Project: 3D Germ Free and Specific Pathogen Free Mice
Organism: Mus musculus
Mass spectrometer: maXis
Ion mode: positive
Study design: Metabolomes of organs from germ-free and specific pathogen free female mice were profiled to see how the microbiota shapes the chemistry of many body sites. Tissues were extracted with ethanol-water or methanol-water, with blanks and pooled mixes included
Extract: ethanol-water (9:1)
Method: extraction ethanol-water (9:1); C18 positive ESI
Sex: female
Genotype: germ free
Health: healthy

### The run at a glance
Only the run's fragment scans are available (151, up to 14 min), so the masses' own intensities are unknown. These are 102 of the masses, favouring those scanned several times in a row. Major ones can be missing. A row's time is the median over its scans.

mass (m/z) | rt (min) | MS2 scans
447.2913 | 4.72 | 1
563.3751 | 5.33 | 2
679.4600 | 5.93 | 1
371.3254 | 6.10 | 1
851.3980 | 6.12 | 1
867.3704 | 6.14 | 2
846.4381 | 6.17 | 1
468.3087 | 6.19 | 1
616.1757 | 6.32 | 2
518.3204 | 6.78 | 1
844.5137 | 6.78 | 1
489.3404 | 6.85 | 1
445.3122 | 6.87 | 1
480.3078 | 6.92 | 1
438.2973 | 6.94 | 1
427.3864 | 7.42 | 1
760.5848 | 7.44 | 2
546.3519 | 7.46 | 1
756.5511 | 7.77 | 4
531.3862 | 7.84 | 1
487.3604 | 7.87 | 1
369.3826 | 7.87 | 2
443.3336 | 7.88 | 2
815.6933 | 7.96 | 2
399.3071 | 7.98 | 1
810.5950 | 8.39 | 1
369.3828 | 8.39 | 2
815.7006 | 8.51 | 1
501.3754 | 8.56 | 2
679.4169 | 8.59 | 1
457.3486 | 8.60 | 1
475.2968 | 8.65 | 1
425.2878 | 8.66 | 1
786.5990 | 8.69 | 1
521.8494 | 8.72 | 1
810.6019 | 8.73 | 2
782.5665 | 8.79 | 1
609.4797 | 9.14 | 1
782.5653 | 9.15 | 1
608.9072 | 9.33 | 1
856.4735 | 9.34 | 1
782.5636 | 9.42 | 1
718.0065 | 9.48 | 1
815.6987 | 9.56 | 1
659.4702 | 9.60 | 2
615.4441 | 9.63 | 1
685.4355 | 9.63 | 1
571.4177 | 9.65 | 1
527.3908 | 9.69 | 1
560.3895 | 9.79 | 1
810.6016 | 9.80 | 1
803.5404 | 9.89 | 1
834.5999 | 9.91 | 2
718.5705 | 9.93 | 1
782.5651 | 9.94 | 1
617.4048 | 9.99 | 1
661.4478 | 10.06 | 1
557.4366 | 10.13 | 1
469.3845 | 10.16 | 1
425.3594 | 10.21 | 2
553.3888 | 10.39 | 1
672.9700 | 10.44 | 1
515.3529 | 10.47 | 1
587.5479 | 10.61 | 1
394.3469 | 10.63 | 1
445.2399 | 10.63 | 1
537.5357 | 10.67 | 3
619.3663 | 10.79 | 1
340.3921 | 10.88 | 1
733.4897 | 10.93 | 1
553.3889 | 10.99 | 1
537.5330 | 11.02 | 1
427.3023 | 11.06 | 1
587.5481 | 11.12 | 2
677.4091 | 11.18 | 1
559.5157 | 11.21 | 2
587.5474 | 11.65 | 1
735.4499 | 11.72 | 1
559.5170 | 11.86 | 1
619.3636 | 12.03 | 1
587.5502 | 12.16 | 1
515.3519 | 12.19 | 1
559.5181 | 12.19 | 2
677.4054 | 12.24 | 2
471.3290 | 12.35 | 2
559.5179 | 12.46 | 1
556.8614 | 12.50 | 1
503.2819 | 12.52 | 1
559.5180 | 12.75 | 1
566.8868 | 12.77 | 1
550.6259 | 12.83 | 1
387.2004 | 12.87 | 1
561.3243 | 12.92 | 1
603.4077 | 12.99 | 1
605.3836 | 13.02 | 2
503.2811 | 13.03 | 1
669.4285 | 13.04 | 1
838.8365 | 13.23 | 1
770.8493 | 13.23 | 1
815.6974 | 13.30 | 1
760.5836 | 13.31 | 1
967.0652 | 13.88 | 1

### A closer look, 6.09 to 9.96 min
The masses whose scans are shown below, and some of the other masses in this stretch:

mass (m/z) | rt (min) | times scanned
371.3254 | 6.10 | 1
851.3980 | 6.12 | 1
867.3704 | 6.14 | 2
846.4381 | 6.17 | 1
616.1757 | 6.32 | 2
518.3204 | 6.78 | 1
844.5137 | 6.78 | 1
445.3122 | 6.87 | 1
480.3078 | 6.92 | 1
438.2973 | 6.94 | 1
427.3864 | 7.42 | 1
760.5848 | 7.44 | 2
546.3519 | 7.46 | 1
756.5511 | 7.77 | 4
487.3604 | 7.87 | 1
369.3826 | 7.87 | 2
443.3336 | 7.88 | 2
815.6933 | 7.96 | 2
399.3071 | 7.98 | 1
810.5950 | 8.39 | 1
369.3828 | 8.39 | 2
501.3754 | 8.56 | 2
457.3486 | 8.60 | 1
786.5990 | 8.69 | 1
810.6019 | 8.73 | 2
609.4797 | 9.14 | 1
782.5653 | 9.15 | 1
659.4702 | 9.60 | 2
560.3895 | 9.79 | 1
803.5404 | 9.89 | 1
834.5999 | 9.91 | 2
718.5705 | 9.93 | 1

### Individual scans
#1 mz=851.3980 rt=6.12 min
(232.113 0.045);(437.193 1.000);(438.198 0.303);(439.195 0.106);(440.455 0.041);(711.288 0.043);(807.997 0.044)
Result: Tentative composition C48H60NaO12+. This scan alone may not settle the call. Estimated probability 0.77.
Fragment ions:
  437.193: C24H30NaO6+

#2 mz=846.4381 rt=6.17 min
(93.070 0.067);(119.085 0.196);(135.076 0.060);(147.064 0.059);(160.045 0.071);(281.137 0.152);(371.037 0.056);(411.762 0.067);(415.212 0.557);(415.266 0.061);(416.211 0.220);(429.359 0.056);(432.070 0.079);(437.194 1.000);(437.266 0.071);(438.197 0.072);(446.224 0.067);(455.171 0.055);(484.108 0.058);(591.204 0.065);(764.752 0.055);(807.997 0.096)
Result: Tentative composition C48H64NO12+. This ion alone may not settle the call. Estimated probability 0.73.
Fragment ions:
  93.070: C7H9+
  119.085: C9H11+
  281.137: C15H21O5+
  415.212: C24H31O6+
  416.211: C16H34NO11+
  429.359: C25H49O5+
  432.070: C23H14NO8+
  437.194: C26H29O6+
  446.224: C17H36NO12+
  455.171: C25H27O8+

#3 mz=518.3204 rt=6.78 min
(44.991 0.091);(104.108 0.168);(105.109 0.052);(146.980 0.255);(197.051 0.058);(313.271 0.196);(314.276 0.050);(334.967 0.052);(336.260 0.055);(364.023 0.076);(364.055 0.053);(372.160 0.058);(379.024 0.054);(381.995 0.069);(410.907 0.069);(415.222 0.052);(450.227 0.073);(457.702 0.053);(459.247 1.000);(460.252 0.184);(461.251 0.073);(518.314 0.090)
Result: Tentatively the lipid LPC 16:0 (C24H50NO7P, [M+Na]+). This scan alone may not settle the call. Estimated probability 0.58.
Fragment ions:
  415.222: C19H37NaO6P+
  459.247: C21H41NaO7P+ (C3H9N lost)

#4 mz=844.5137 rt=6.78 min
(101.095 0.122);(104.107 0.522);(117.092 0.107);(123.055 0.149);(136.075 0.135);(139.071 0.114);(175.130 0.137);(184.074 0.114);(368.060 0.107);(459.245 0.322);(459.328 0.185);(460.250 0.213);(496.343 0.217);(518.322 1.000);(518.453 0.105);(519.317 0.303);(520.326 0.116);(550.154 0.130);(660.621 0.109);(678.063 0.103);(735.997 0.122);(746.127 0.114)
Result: By mass alone: 117.092 C6H13O2+, 104.107 C5H14NO+. Possible markers: 104.107 (choline). Formula: undetermined. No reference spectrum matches.

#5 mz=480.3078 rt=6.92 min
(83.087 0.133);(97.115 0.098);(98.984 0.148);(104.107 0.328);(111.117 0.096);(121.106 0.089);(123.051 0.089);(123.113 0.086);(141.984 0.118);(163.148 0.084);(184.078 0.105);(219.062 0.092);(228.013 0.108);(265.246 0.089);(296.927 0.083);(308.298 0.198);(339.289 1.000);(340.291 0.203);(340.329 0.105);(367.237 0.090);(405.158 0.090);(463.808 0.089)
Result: Composition C23H47NO7P+; not identified further. Estimated probability 0.99. Class: Glycerophospholipids.
Fragment ions:
  98.984: H4O4P+
  104.107: C5H14NO+
  111.117: C8H15+
  163.148: C12H19+
  219.062: C5H16O7P+
  339.289: C21H39O3+

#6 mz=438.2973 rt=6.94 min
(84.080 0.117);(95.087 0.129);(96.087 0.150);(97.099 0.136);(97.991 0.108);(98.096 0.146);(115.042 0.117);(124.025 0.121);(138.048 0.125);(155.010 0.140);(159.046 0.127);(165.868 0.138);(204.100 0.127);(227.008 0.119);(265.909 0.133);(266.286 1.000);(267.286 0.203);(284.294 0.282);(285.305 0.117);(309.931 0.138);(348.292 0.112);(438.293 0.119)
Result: Tentative composition C21H45NO6P+.

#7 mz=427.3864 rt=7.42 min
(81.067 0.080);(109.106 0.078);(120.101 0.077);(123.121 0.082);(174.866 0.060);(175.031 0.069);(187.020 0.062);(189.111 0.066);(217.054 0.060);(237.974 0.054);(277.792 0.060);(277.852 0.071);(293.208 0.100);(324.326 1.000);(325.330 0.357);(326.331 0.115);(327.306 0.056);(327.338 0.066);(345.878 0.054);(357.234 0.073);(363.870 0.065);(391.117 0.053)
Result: Tentative composition C25H51N2O3+. Estimated probability 0.57.
Structure candidates for C25H50N2O3 [M+H]+, most likely first:
  0.32 carboxymethyl-dimethyl-[3-(octadecanoylamino)propyl]azanium, CCCCCCCCCCCCCCCCCC(=O)NCCC[N+](C)(C)CC(=O)[O-]
  0.68 something else
Fragment ions:
  324.326: C21H42NO+
  327.306: C24H39+
  327.338: C20H43N2O+

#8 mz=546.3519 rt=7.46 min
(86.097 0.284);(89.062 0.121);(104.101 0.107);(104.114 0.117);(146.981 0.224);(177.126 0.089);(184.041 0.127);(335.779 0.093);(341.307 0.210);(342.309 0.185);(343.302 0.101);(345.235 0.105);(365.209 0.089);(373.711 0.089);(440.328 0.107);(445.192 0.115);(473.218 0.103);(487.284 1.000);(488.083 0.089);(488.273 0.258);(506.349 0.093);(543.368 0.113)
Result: Tentative composition C26H54NNaO7P+.

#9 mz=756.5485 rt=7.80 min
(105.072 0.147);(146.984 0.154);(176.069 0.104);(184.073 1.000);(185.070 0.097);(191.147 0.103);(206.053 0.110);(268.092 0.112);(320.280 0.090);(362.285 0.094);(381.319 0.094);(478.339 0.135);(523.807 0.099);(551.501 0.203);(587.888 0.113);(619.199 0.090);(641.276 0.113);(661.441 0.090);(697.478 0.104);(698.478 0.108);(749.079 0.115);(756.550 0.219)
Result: Tentatively the lipid PC 34:3 (C42H78NO8P, [M+H]+). This scan alone may not settle the call. Estimated probability 0.69.
Fragment ions:
  146.984: C4H4O4P+
  184.073: C5H15NO4P+
  320.280: C17H38NO4+
  362.285: C26H36N+
  551.501: C35H67O4+
  697.478: C39H70O8P+ (C3H9N lost)
  698.478: C38H69NO8P+ (C4H10 lost)
  756.550: C42H79NO8P+ precursor

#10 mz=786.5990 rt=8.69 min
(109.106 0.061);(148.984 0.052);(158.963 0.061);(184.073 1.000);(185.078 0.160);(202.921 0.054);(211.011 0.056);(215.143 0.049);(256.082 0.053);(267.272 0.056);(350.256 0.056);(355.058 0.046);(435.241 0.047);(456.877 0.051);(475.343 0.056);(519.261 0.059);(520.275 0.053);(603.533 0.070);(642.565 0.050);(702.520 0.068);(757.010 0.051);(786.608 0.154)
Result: Composition C44H85NO8P+; not identified further. Estimated probability 1.00.
Fragment ions:
  184.073: C5H15NO4P+
  215.143: C15H19O+
  603.533: C39H71O4+
  702.520: C42H73NO5P+
  786.608: C44H85NO8P+ precursor

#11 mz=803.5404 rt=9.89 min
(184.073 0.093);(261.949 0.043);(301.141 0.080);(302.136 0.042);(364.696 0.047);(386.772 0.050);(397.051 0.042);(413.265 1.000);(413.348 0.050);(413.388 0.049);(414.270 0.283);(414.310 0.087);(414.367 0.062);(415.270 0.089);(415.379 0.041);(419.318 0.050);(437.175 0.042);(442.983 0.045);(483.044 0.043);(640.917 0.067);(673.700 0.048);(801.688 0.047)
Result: Composition C48H76NaO8+; not identified further. Estimated probability 0.97.
Fragment ions:
  301.141: C16H22NaO4+
  413.265: C24H38NaO4+
  415.270: C22H39O7+
  415.379: C25H51O4+
  419.318: C26H43O4+

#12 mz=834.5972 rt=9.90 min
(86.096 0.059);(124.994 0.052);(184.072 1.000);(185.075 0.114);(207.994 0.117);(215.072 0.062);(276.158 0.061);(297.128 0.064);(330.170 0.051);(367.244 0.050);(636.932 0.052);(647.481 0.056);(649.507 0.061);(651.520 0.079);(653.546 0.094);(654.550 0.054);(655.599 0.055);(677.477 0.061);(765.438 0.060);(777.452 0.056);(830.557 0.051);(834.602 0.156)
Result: Fragments are those of a phosphatidylcholine. Mass fits PC 40:6, C48H84NO8P, as [M+H]+.
Fragment ions:
  86.096: C5H12N+
  184.072: C5H15NO4P+
  297.128: C22H17O+
  330.170: C19H24NO4+
  367.244: C28H31+
  647.481: C39H68O5P+
  655.599: C44H79O3+
  834.602: C48H85NO8P+ precursor

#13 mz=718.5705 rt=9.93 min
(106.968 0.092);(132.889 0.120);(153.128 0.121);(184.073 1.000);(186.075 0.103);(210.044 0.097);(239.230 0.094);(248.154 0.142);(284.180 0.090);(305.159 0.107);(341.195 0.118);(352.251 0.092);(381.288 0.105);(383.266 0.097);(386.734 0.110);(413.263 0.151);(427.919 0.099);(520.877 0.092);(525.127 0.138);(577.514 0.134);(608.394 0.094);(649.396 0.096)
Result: Level 3: PC O-32:1 | C40H80NO7P | [M+H]+.
Fragment ions:
  153.128: C10H17O+
  184.073: C5H15NO4P+
  381.288: C22H39NO4+•

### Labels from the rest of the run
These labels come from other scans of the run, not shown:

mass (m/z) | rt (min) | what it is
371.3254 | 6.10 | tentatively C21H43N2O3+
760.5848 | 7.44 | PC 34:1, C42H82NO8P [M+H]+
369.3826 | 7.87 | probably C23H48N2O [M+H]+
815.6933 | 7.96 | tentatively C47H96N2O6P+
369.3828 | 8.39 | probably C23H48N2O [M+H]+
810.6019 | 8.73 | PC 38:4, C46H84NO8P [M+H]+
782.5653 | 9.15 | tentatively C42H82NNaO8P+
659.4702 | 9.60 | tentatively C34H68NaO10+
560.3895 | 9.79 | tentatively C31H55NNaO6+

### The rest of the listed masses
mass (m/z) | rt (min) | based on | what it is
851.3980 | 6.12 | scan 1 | tentatively C48H60NaO12+
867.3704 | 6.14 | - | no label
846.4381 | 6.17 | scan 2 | tentatively C48H64NO12+
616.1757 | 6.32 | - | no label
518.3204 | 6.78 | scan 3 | tentatively LPC 16:0, C24H50NO7P [M+Na]+
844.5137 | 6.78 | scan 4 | no label
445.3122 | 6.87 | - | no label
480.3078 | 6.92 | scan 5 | C23H47NO7P+
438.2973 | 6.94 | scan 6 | tentatively C21H45NO6P+
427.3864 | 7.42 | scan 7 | tentatively C25H51N2O3+
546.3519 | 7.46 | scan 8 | tentatively C26H54NNaO7P+
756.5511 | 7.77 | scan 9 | tentatively PC 34:3, C42H78NO8P [M+H]+
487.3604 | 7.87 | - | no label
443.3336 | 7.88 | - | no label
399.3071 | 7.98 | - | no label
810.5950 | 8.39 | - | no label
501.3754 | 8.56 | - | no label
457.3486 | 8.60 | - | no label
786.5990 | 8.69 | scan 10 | C44H85NO8P+
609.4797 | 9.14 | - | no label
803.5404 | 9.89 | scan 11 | C48H76NaO8+
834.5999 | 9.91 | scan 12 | PC 40:6, C48H84NO8P [M+H]+
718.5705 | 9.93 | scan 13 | PC O-32:1, C40H80NO7P [M+H]+